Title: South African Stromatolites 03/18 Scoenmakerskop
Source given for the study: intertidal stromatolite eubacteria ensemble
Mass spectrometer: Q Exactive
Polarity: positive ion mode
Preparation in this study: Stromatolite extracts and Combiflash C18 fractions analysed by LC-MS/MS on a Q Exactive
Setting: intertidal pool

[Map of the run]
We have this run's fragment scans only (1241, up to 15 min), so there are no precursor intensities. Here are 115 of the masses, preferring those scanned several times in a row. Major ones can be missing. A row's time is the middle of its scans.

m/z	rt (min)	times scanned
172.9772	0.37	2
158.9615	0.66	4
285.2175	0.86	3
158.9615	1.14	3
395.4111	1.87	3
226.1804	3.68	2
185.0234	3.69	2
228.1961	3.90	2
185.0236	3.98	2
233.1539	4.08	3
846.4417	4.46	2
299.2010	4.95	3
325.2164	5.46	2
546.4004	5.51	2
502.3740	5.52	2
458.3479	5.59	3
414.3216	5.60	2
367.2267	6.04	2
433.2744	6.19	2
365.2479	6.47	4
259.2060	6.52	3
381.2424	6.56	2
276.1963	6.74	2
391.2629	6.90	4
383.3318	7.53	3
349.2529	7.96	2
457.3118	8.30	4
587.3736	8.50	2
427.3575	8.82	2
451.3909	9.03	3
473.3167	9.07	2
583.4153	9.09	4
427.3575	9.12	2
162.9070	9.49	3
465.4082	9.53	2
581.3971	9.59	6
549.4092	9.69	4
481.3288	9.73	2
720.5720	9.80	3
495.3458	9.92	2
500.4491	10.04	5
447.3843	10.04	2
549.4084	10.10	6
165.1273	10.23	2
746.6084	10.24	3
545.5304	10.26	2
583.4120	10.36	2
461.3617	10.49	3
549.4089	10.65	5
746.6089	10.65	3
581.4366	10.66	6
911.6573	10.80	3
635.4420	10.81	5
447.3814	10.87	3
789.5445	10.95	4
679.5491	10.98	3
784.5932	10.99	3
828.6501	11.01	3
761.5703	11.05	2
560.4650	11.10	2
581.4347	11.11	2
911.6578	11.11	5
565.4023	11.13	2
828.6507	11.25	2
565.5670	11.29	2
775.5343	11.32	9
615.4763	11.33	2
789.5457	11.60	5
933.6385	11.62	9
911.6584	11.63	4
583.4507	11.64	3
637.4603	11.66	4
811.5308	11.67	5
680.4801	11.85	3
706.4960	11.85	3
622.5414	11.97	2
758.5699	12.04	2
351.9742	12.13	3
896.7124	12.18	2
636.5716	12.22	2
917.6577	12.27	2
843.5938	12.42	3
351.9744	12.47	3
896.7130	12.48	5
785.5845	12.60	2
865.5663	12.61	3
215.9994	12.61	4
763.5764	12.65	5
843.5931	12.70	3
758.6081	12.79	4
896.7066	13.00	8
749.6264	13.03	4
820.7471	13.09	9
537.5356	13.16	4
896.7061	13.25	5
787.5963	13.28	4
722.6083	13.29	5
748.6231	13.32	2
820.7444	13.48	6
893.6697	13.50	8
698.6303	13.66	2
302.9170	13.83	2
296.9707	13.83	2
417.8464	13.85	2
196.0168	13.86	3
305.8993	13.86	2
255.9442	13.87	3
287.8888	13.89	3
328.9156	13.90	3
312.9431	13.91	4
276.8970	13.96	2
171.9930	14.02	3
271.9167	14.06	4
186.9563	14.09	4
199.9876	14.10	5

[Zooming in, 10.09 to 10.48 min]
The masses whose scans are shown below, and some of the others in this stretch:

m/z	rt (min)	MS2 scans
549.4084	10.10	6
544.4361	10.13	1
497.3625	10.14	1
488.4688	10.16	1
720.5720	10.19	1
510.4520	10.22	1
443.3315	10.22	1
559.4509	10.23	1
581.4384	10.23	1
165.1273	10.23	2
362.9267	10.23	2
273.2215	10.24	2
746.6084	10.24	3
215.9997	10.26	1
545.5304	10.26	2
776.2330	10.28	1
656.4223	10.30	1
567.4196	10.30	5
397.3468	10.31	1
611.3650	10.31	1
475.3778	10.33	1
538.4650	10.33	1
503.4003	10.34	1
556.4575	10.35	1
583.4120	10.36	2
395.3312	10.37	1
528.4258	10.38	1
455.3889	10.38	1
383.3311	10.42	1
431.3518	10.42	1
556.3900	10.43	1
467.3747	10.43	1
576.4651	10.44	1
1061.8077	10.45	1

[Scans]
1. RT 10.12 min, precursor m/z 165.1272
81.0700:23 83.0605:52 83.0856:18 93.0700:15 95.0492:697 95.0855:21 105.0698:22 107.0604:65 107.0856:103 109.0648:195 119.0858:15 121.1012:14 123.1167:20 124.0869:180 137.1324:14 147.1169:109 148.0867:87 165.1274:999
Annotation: Ion formula C11H17O+; adduct and structure open. (p = 1.00).
Assigned peaks:
  95.0492 C6H7O+ loss of C5H10
  107.0856 C8H11+ loss of C3H6O
  109.0648 C7H9O+ loss of C4H8
  147.1169 C11H15+ loss of H2O
  165.1274 precursor

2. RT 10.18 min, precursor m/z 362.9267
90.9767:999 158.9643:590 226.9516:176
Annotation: Likely salt cluster ion. (p = 0.94)

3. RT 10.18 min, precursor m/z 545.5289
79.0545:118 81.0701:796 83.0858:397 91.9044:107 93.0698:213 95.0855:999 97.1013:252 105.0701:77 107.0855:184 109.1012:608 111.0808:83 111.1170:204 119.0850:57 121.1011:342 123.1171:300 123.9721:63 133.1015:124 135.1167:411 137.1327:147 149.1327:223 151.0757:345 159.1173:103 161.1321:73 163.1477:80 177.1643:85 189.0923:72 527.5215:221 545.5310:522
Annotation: Best ion formula, uncertain: C37H69O2+. (p = 0.76).
Assigned peaks:
  79.0545 C6H7+
  81.0701 C6H9+
  83.0858 C6H11+
  93.0698 C7H9+
  95.0855 C7H11+
  97.1013 C7H13+
  105.0701 C8H9+
  107.0855 C8H11+
  109.1012 C8H13+
  111.0808 C7H11O+
  111.1170 C8H15+
  119.0850 C9H11+
  121.1011 C9H13+
  123.1171 C9H15+
  133.1015 C10H13+
  135.1167 C10H15+
  137.1327 C10H17+
  149.1327 C11H17+
  151.0757 C9H11O2+
  159.1173 C12H15+
  161.1321 C12H17+
  163.1477 C12H19+
  177.1643 C13H21+
  527.5215 C37H67O+ loss of H2O
  545.5310 precursor

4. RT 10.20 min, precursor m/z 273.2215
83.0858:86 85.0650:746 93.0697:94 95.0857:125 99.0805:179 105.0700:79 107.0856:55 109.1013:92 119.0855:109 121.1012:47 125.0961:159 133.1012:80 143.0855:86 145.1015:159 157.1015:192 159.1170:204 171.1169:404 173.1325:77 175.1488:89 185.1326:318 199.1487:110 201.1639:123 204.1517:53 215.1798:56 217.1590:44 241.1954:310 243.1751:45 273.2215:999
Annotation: Ion formula C19H29O+; adduct and structure open. (p = 0.99).
Assigned peaks:
  83.0858 C6H11+
  85.0650 C5H9O+
  93.0697 C7H9+
  95.0857 C7H11+
  99.0805 C6H11O+
  105.0700 C8H9+
  107.0856 C8H11+
  109.1013 C8H13+
  119.0855 C9H11+
  121.1012 C9H13+
  125.0961 C8H13O+
  133.1012 C10H13+
  143.0855 C11H11+
  145.1015 C11H13+
  157.1015 C12H13+
  159.1170 C12H15+
  171.1169 C13H15+
  173.1325 C13H17+
  175.1488 C13H19+ loss of C6H10O
  185.1326 C14H17+ loss of C5H12O
  199.1487 C15H19+ loss of C4H10O
  201.1639 C15H21+ loss of C4H8O
  215.1798 C16H23+ loss of C3H6O
  217.1590 C15H21O+ loss of C4H8
  241.1954 C18H25+ loss of CH4O
  243.1751 C17H23O+ loss of C2H6
  273.2215 precursor

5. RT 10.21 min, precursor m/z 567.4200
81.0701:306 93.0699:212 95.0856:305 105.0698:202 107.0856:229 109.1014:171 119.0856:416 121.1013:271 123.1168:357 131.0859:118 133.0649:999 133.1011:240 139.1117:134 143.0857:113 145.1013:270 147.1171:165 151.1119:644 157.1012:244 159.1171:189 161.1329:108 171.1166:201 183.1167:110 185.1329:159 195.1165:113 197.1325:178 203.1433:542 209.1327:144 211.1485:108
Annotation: Ion C40H55O2+, likely [M+H]+ of C40H54O2; structure open. (p = 0.93). Class: Prenol lipids.
Assigned peaks:
  81.0701 C6H9+
  93.0699 C7H9+
  95.0856 C7H11+
  105.0698 C8H9+
  107.0856 C8H11+
  109.1014 C8H13+
  119.0856 C9H11+
  121.1013 C9H13+
  123.1168 C9H15+
  131.0859 C10H11+
  133.0649 C9H9O+
  133.1011 C10H13+
  139.1117 C9H15O+
  143.0857 C11H11+
  145.1013 C11H13+
  147.1171 C11H15+
  151.1119 C10H15O+
  157.1012 C12H13+
  159.1171 C12H15+
  161.1329 C12H17+
  171.1166 C13H15+
  183.1167 C14H15+
  185.1329 C14H17+
  195.1165 C15H15+
  197.1325 C15H17+
  203.1433 C14H19O+
  209.1327 C16H17+
  211.1485 C16H19+
Chance of each structure for C40H54O2 [M+H]+:
  3'-Hydroxyechinenone, CC(C=CC=C(C)C=CC1=C(C)CC(O)CC1(C)C)=CC=CC=C(C)C=CC=C(C)C=CC1=C(C)C(=O)CCC1(C)C, p=0.17
  4'-hydroxyechinenone, CC(C=CC=C(C)C=CC1=C(C)C(=O)CCC1(C)C)=CC=CC=C(C)C=CC=C(C)C=CC1=C(C)C(O)CCC1(C)C, p=0.10
  CC(C=CC=C(C)C=CC1=C(C)C(=O)CCC1(C)C)=CC=CC=C(C)C=CC=C(C)C=CC1=C(C)CCC(O)C1(C)C, p=0.04
  something else, p=0.69

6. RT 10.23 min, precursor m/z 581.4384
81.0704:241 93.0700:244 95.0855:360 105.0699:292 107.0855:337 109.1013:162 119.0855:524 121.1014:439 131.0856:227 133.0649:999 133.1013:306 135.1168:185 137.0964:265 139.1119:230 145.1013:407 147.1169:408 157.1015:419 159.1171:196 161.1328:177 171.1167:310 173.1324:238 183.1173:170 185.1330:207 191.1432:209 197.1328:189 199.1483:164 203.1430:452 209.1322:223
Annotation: Tentatively COC(C)(C)CC=CC(C)=CC=CC(C)=CC=CC(C)=CC=CC=C(C)C=CC=C(C)C=CC1=C(C)C(=O)CCC1(C)C or a related isomer (C41H56O2, [M+H]+). (p = 0.51). Class: Prenol lipids.
Assigned peaks:
  81.0704 C6H9+
  93.0700 C7H9+
  95.0855 C7H11+
  105.0699 C8H9+
  107.0855 C8H11+
  109.1013 C8H13+
  119.0855 C9H11+
  121.1014 C9H13+
  131.0856 C10H11+
  133.0649 C9H9O+
  133.1013 C10H13+
  135.1168 C10H15+
  137.0964 C9H13O+
  139.1119 C9H15O+
  145.1013 C11H13+
  147.1169 C11H15+
  157.1015 C12H13+
  159.1171 C12H15+
  161.1328 C12H17+
  171.1167 C13H15+
  173.1324 C13H17+
  183.1173 C14H15+
  185.1330 C14H17+
  191.1432 C13H19O+
  197.1328 C15H17+
  199.1483 C15H19+
  203.1430 C14H19O+
  209.1322 C16H17+
Chance of each structure for C41H56O2 [M+H]+:
  COC(C)(C)CC=CC(C)=CC=CC(C)=CC=CC(C)=CC=CC=C(C)C=CC=C(C)C=CC1=C(C)C(=O)CCC1(C)C, p=0.35
  something else, p=0.65

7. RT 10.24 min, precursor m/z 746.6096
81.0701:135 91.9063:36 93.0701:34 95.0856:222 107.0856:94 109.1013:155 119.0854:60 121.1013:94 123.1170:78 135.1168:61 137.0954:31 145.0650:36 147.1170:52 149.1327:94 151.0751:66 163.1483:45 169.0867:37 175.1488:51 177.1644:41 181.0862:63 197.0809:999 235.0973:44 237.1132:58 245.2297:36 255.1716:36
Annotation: Likely ubiquinol-8, COc1c(O)c(C)c(CC=C(C)CCC=C(C)CCC=C(C)CCC=C(C)CCC=C(C)CCC=C(C)CCC=C(C)CCC=C(C)C)c(O)c1OC (C49H76O4, [M+NH4]+). (p = 0.74).
Assigned peaks:
  81.0701 C6H9+
  95.0856 C7H11+
  107.0856 C8H11+
  109.1013 C8H13+
  119.0854 C9H11+
  121.1013 C9H13+
  123.1170 C9H15+ (piece *C=C(C)CCC=C(C)C)
  135.1168 C10H15+
  147.1170 C11H15+
  149.1327 C11H17+
  151.0751 C9H11O2+
  163.1483 C12H19+
  175.1488 C13H19+
  177.1644 C13H21+
  181.0862 C10H13O3+
  197.0809 C10H13O4+ (piece *Cc1c(C)c(O)c(OC)c(OC)c1O)
  235.0973 C13H15O4+
  237.1132 C13H17O4+ (piece *C(C)=CCc1c(C)c(O)c(OC)c(OC)c1O)
Chance of each structure for C49H76O4 [M+NH4]+:
  ubiquinol-8, COc1c(O)c(C)c(CC=C(C)CCC=C(C)CCC=C(C)CCC=C(C)CCC=C(C)CCC=C(C)CCC=C(C)CCC=C(C)C)c(O)c1OC, p=0.74
  something else, p=0.26

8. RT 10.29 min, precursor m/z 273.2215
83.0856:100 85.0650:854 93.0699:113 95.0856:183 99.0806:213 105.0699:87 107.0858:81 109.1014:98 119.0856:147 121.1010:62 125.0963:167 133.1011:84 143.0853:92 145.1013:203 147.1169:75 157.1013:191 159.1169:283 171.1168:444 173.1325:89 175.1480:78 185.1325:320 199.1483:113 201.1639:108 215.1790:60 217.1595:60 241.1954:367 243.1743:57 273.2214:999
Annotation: Ion formula C19H29O+; adduct and structure open. (p = 0.99).
Assigned peaks:
  83.0856 C6H11+
  85.0650 C5H9O+
  93.0699 C7H9+
  95.0856 C7H11+
  99.0806 C6H11O+
  105.0699 C8H9+
  107.0858 C8H11+
  109.1014 C8H13+
  119.0856 C9H11+
  121.1010 C9H13+
  125.0963 C8H13O+
  133.1011 C10H13+
  143.0853 C11H11+
  145.1013 C11H13+
  147.1169 C11H15+
  157.1013 C12H13+
  159.1169 C12H15+
  171.1168 C13H15+
  173.1325 C13H17+
  175.1480 C13H19+ loss of C6H10O
  185.1325 C14H17+ loss of C5H12O
  199.1483 C15H19+ loss of C4H10O
  201.1639 C15H21+ loss of C4H8O
  215.1790 C16H23+ loss of C3H6O
  217.1595 C15H21O+ loss of C4H8
  241.1954 C18H25+ loss of CH4O
  243.1743 C17H23O+ loss of C2H6
  273.2214 precursor

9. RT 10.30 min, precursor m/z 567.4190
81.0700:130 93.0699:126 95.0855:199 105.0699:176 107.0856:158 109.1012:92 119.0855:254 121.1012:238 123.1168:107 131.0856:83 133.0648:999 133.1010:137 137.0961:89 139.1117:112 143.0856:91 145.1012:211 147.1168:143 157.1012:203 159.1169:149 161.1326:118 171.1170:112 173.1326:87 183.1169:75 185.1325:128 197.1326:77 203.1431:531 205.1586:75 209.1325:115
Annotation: Ion C40H55O2+, likely [M+H]+ of C40H54O2; structure open. (p = 0.93).
Assigned peaks:
  81.0700 C6H9+
  93.0699 C7H9+
  95.0855 C7H11+
  105.0699 C8H9+
  107.0856 C8H11+
  109.1012 C8H13+
  119.0855 C9H11+
  121.1012 C9H13+
  123.1168 C9H15+
  131.0856 C10H11+
  133.0648 C9H9O+
  133.1010 C10H13+
  137.0961 C9H13O+
  139.1117 C9H15O+
  143.0856 C11H11+
  145.1012 C11H13+
  147.1168 C11H15+
  157.1012 C12H13+
  159.1169 C12H15+
  161.1326 C12H17+
  171.1170 C13H15+
  173.1326 C13H17+
  183.1169 C14H15+
  185.1325 C14H17+
  197.1326 C15H17+
  203.1431 C14H19O+
  205.1586 C14H21O+
  209.1325 C16H17+
Chance of each structure for C40H54O2 [M+H]+:
  3'-Hydroxyechinenone, CC(C=CC=C(C)C=CC1=C(C)CC(O)CC1(C)C)=CC=CC=C(C)C=CC=C(C)C=CC1=C(C)C(=O)CCC1(C)C, p=0.17
  4'-hydroxyechinenone, CC(C=CC=C(C)C=CC1=C(C)C(=O)CCC1(C)C)=CC=CC=C(C)C=CC=C(C)C=CC1=C(C)C(O)CCC1(C)C, p=0.10
  CC(C=CC=C(C)C=CC1=C(C)C(=O)CCC1(C)C)=CC=CC=C(C)C=CC=C(C)C=CC1=C(C)CCC(O)C1(C)C, p=0.04
  something else, p=0.69

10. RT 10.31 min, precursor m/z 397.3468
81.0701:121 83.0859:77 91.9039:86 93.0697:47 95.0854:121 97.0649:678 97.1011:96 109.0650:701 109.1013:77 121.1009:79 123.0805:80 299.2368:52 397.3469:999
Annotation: Ion formula C28H45O+; adduct and structure open. (p = 1.00). Class: Steroids and steroid derivatives.
Assigned peaks:
  81.0701 C6H9+
  83.0859 C6H11+
  93.0697 C7H9+
  95.0854 C7H11+
  97.0649 C6H9O+
  97.1011 C7H13+
  109.0650 C7H9O+
  109.1013 C8H13+
  121.1009 C9H13+
  123.0805 C8H11O+
  299.2368 C21H31O+ loss of C7H14
  397.3469 precursor

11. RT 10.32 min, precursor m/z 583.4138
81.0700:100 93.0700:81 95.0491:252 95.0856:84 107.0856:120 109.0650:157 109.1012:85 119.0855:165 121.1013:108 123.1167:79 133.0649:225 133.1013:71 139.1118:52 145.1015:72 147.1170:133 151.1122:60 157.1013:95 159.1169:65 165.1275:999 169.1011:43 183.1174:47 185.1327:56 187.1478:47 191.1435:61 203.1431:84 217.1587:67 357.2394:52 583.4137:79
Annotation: Ion formula C40H55O3+; adduct and structure open. Another ion of the same compound would help confirm this. (p = 0.97).
Assigned peaks:
  81.0700 C6H9+
  93.0700 C7H9+
  95.0491 C6H7O+
  95.0856 C7H11+
  107.0856 C8H11+
  109.0650 C7H9O+
  109.1012 C8H13+
  119.0855 C9H11+
  121.1013 C9H13+
  123.1167 C9H15+
  133.0649 C9H9O+
  133.1013 C10H13+
  139.1118 C9H15O+
  145.1015 C11H13+
  147.1170 C11H15+
  151.1122 C10H15O+
  157.1013 C12H13+
  159.1169 C12H15+
  165.1275 C11H17O+
  169.1011 C13H13+
  183.1174 C14H15+
  185.1327 C14H17+
  187.1478 C14H19+
  191.1435 C13H19O+
  203.1431 C14H19O+
  217.1587 C15H21O+
  583.4137 precursor

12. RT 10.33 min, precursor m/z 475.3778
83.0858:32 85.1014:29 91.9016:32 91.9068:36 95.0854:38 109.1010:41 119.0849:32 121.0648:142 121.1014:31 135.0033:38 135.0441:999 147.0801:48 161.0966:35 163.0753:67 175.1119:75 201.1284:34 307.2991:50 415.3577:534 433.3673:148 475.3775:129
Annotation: Best ion formula, uncertain: C30H51O4+. (p = 0.74).
Assigned peaks:
  109.1010 C8H13+
  121.0648 C8H9O+
  135.0441 C8H7O2+
  147.0801 C10H11O+
  163.0753 C10H11O2+
  175.1119 C12H15O+
  307.2991 C21H39O+
  415.3577 C28H47O2+ loss of C2H4O2
  433.3673 C28H49O3+ loss of C2H2O
  475.3775 precursor

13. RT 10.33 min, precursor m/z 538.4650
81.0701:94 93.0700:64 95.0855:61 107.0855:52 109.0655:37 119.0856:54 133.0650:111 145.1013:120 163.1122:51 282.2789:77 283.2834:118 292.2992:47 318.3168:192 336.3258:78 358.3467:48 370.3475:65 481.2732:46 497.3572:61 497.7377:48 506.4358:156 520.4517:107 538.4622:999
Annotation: By mass alone: 163.1122 C11H15O+, 145.1013 C11H13+, 119.0856 C9H11+, 109.0655 C7H9O+, 107.0855 C8H11+, 95.0855 C7H11+, 93.0700 C7H9+, 81.0701 C6H9+.

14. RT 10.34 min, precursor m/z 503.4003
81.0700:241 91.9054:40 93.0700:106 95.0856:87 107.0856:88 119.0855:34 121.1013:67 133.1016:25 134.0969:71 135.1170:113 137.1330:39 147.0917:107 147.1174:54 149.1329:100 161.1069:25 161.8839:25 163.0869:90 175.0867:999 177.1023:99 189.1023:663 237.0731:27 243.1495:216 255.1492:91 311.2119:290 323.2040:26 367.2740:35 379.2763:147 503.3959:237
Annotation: Best ion formula, uncertain: C34H51N2O+. (p = 0.62).
Assigned peaks:
  81.0700 C6H9+
  93.0700 C7H9+
  95.0856 C7H11+
  107.0856 C8H11+
  121.1013 C9H13+
  134.0969 C9H12N+
  135.1170 C10H15+
  147.0917 C9H11N2+
  147.1174 C11H15+
  149.1329 C11H17+
  163.0869 C9H11N2O+
  175.0867 C10H11N2O+
  177.1023 C10H13N2O+
  189.1023 C11H13N2O+
  243.1495 C15H19N2O+
  255.1492 C16H19N2O+
  311.2119 C20H27N2O+
  379.2763 C25H35N2O+
  503.3959 precursor

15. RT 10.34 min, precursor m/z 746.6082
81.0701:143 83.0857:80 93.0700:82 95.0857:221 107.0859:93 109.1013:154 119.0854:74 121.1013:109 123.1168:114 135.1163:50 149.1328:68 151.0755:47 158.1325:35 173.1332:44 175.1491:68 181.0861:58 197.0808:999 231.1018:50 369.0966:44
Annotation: Likely ubiquinol-8, COc1c(O)c(C)c(CC=C(C)CCC=C(C)CCC=C(C)CCC=C(C)CCC=C(C)CCC=C(C)CCC=C(C)CCC=C(C)C)c(O)c1OC (C49H76O4, [M+NH4]+). (p = 0.74). Class: Prenol lipids.
Assigned peaks:
  81.0701 C6H9+
  83.0857 C6H11+ (piece *CCC=C(C)C)
  93.0700 C7H9+
  95.0857 C7H11+
  107.0859 C8H11+
  109.1013 C8H13+
  119.0854 C9H11+
  121.1013 C9H13+
  123.1168 C9H15+ (piece *C=C(C)CCC=C(C)C)
  135.1163 C10H15+
  149.1328 C11H17+
  151.0755 C9H11O2+
  173.1332 C13H17+
  175.1491 C13H19+
  181.0861 C10H13O3+
  197.0808 C10H13O4+ (piece *Cc1c(C)c(O)c(OC)c(OC)c1O)
  231.1018 C14H15O3+
Chance of each structure for C49H76O4 [M+NH4]+:
  ubiquinol-8, COc1c(O)c(C)c(CC=C(C)CCC=C(C)CCC=C(C)CCC=C(C)CCC=C(C)CCC=C(C)CCC=C(C)CCC=C(C)C)c(O)c1OC, p=0.74
  something else, p=0.26

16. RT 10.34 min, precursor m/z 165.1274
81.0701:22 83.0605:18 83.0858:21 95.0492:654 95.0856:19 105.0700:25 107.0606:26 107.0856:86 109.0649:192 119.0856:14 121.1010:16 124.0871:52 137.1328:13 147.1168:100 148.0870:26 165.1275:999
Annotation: Ion formula C11H17O+; adduct and structure open. (p = 1.00).
Assigned peaks:
  95.0492 C6H7O+ loss of C5H10
  107.0856 C8H11+ loss of C3H6O
  109.0649 C7H9O+ loss of C4H8
  147.1168 C11H15+ loss of H2O
  165.1275 precursor

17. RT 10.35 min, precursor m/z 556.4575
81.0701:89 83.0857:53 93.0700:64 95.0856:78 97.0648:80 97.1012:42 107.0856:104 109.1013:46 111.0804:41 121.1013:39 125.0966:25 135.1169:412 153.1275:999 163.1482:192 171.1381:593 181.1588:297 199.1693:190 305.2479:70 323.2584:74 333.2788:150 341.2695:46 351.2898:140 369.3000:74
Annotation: Best ion formula, uncertain: C32H62NO6+. (p = 0.57).
Assigned peaks:
  81.0701 C6H9+
  83.0857 C6H11+
  93.0700 C7H9+
  95.0856 C7H11+
  97.0648 C6H9O+
  97.1012 C7H13+
  107.0856 C8H11+
  109.1013 C8H13+
  111.0804 C7H11O+
  135.1169 C10H15+
  153.1275 C10H17O+
  163.1482 C12H19+
  171.1381 C10H19O2+
  181.1588 C12H21O+
  199.1693 C12H23O2+
  305.2479 C20H33O2+
  323.2584 C20H35O3+
  341.2695 C20H37O4+
  351.2898 C22H39O3+
  369.3000 C22H41O4+

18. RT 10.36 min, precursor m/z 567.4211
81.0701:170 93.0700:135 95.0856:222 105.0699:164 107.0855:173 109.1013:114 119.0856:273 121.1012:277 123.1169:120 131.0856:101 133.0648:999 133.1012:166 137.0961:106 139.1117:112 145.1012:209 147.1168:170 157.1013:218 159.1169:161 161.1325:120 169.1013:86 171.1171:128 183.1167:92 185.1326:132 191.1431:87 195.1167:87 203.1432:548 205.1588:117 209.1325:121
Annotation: Ion C40H55O2+, likely [M+H]+ of C40H54O2; structure open. (p = 0.93). Class: Prenol lipids.
Assigned peaks:
  81.0701 C6H9+
  93.0700 C7H9+
  95.0856 C7H11+
  105.0699 C8H9+
  107.0855 C8H11+
  109.1013 C8H13+
  119.0856 C9H11+
  121.1012 C9H13+
  123.1169 C9H15+
  131.0856 C10H11+
  133.0648 C9H9O+
  133.1012 C10H13+
  137.0961 C9H13O+
  139.1117 C9H15O+
  145.1012 C11H13+
  147.1168 C11H15+
  157.1013 C12H13+
  159.1169 C12H15+
  161.1325 C12H17+
  169.1013 C13H13+
  171.1171 C13H15+
  183.1167 C14H15+
  185.1326 C14H17+
  191.1431 C13H19O+
  195.1167 C15H15+
  203.1432 C14H19O+
  205.1588 C14H21O+
  209.1325 C16H17+
Chance of each structure for C40H54O2 [M+H]+:
  3'-Hydroxyechinenone, CC(C=CC=C(C)C=CC1=C(C)CC(O)CC1(C)C)=CC=CC=C(C)C=CC=C(C)C=CC1=C(C)C(=O)CCC1(C)C, p=0.17
  4'-hydroxyechinenone, CC(C=CC=C(C)C=CC1=C(C)C(=O)CCC1(C)C)=CC=CC=C(C)C=CC=C(C)C=CC1=C(C)C(O)CCC1(C)C, p=0.10
  CC(C=CC=C(C)C=CC1=C(C)C(=O)CCC1(C)C)=CC=CC=C(C)C=CC=C(C)C=CC1=C(C)CCC(O)C1(C)C, p=0.04
  something else, p=0.69

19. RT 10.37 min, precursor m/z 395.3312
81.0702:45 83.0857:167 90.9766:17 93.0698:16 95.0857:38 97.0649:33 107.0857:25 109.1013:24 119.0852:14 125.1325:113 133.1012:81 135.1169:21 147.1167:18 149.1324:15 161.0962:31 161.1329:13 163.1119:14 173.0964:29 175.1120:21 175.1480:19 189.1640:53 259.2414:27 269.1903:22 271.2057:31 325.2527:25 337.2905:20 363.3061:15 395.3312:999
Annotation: Ion formula C28H43O+; adduct and structure open. (p = 1.00). Class: Steroids and steroid derivatives.
Assigned peaks:
  81.0702 C6H9+
  83.0857 C6H11+
  93.0698 C7H9+
  95.0857 C7H11+
  97.0649 C6H9O+
  107.0857 C8H11+
  109.1013 C8H13+
  119.0852 C9H11+
  125.1325 C9H17+
  133.1012 C10H13+
  135.1169 C10H15+
  147.1167 C11H15+
  149.1324 C11H17+
  161.0962 C11H13O+
  161.1329 C12H17+
  163.1119 C11H15O+
  173.0964 C12H13O+
  175.1120 C12H15O+
  175.1480 C13H19+
  189.1640 C14H21+
  259.2414 C19H31+
  269.1903 C19H25O+
  271.2057 C19H27O+
  325.2527 C23H33O+ loss of C5H10
  337.2905 C25H37+ loss of C3H6O
  363.3061 C27H39+ loss of CH4O
  395.3312 precursor

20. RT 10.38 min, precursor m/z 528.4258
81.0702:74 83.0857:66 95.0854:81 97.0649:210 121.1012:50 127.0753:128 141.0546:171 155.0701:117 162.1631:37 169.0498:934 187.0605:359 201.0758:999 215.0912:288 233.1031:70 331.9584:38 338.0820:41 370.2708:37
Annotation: Best ion formula, uncertain: C30H58NO6+. This scan alone may not settle the call. (p = 0.73).
Assigned peaks:
  81.0702 C6H9+
  83.0857 C6H11+
  95.0854 C7H11+
  97.0649 C6H9O+
  121.1012 C9H13+
  127.0753 C7H11O2+
  141.0546 C7H9O3+
  155.0701 C8H11O3+
  169.0498 C8H9O4+
  187.0605 C8H11O5+
  201.0758 C9H13O5+
  215.0912 C10H15O5+
  233.1031 C10H17O6+

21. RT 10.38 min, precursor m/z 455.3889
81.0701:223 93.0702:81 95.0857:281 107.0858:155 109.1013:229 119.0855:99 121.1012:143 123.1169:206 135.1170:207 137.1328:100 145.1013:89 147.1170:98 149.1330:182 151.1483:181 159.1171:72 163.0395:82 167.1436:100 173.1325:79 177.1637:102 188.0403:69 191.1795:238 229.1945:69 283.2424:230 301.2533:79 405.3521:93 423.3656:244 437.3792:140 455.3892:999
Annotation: Ion formula C31H51O2+; adduct and structure open. (p = 1.00).
Assigned peaks:
  81.0701 C6H9+
  93.0702 C7H9+
  95.0857 C7H11+
  107.0858 C8H11+
  109.1013 C8H13+
  119.0855 C9H11+
  121.1012 C9H13+
  123.1169 C9H15+
  135.1170 C10H15+
  137.1328 C10H17+
  145.1013 C11H13+
  147.1170 C11H15+
  149.1330 C11H17+
  151.1483 C11H19+
  159.1171 C12H15+
  167.1436 C11H19O+
  173.1325 C13H17+
  177.1637 C13H21+
  191.1795 C14H23+
  229.1945 C17H25+
  283.2424 C21H31+
  301.2533 C21H33O+
  405.3521 C30H45+
  437.3792 C31H49O+ loss of H2O
  455.3892 precursor

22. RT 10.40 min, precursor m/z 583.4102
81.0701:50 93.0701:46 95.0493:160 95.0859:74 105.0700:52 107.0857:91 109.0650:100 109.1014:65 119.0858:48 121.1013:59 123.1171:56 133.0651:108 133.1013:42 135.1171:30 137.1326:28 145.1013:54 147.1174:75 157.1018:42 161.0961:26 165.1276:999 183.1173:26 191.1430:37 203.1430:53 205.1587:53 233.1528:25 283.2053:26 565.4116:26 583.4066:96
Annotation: By mass alone: 165.1276 C11H17O+, 147.1174 C11H15+, 145.1013 C11H13+, 123.1171 C9H15+, 121.1013 C9H13+, 109.1014 C8H13+, 109.0650 C7H9O+, 107.0857 C8H11+, 105.0700 C8H9+, 95.0859 C7H11+, 95.0493 C6H7O+, 81.0701 C6H9+. Tentative formulas, best first: C35H55N2O5+ 0.22.

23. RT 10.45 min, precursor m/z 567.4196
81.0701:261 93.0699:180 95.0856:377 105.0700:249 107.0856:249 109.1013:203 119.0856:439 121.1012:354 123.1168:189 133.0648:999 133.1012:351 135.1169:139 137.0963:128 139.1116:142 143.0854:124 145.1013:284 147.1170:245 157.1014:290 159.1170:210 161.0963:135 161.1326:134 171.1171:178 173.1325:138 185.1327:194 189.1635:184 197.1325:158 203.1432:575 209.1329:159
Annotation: Ion C40H55O2+, likely [M+H]+ of C40H54O2; structure open. (p = 0.93). Class: Prenol lipids.
Assigned peaks:
  81.0701 C6H9+
  93.0699 C7H9+
  95.0856 C7H11+
  105.0700 C8H9+
  107.0856 C8H11+
  109.1013 C8H13+
  119.0856 C9H11+
  121.1012 C9H13+
  123.1168 C9H15+
  133.0648 C9H9O+
  133.1012 C10H13+
  135.1169 C10H15+
  137.0963 C9H13O+
  139.1116 C9H15O+
  143.0854 C11H11+
  145.1013 C11H13+
  147.1170 C11H15+
  157.1014 C12H13+
  159.1170 C12H15+
  161.0963 C11H13O+
  161.1326 C12H17+
  171.1171 C13H15+
  173.1325 C13H17+
  185.1327 C14H17+
  189.1635 C14H21+
  197.1325 C15H17+
  203.1432 C14H19O+
  209.1329 C16H17+
Chance of each structure for C40H54O2 [M+H]+:
  3'-Hydroxyechinenone, CC(C=CC=C(C)C=CC1=C(C)CC(O)CC1(C)C)=CC=CC=C(C)C=CC=C(C)C=CC1=C(C)C(=O)CCC1(C)C, p=0.17
  4'-hydroxyechinenone, CC(C=CC=C(C)C=CC1=C(C)C(=O)CCC1(C)C)=CC=CC=C(C)C=CC=C(C)C=CC1=C(C)C(O)CCC1(C)C, p=0.10
  CC(C=CC=C(C)C=CC1=C(C)C(=O)CCC1(C)C)=CC=CC=C(C)C=CC=C(C)C=CC1=C(C)CCC(O)C1(C)C, p=0.04
  something else, p=0.69

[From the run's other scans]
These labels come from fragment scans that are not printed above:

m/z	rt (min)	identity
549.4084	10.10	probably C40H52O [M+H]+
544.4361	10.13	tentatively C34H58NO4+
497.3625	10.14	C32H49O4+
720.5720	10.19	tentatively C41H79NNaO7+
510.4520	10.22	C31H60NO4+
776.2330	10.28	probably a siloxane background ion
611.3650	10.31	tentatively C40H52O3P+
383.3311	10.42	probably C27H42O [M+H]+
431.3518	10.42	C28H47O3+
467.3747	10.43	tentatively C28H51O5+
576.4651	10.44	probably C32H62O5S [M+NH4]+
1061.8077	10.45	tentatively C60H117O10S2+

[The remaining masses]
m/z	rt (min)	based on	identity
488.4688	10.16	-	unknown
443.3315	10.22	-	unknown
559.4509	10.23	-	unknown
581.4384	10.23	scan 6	tentatively COC(C)(C)CC=CC(C)=CC=CC(C)=CC=CC(C)=CC=CC=C(C)C=CC=C(C)C=CC1=C(C)C(=O)CCC1(C)C or an isomer, C41H56O2 [M+H]+
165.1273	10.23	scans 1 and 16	C11H17O+
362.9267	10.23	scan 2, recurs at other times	probably a salt cluster ion (perhaps background, or a peak's tail)
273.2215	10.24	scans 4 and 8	C19H29O+
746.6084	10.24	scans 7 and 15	likely ubiquinol-8, C49H76O4 [M+NH4]+
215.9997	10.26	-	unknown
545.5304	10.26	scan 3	tentatively C37H69O2+
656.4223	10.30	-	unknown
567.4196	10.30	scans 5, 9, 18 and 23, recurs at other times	probably C40H54O2 [M+H]+ (perhaps background, or a peak's tail)
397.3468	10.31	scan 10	C28H45O+
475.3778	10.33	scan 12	tentatively C30H51O4+
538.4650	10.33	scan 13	unknown
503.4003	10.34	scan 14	tentatively C34H51N2O+
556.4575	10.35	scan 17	tentatively C32H62NO6+
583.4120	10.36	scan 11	probably C40H55O3+
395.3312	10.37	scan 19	C28H43O+
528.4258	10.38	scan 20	tentatively C30H58NO6+
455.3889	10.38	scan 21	C31H51O2+
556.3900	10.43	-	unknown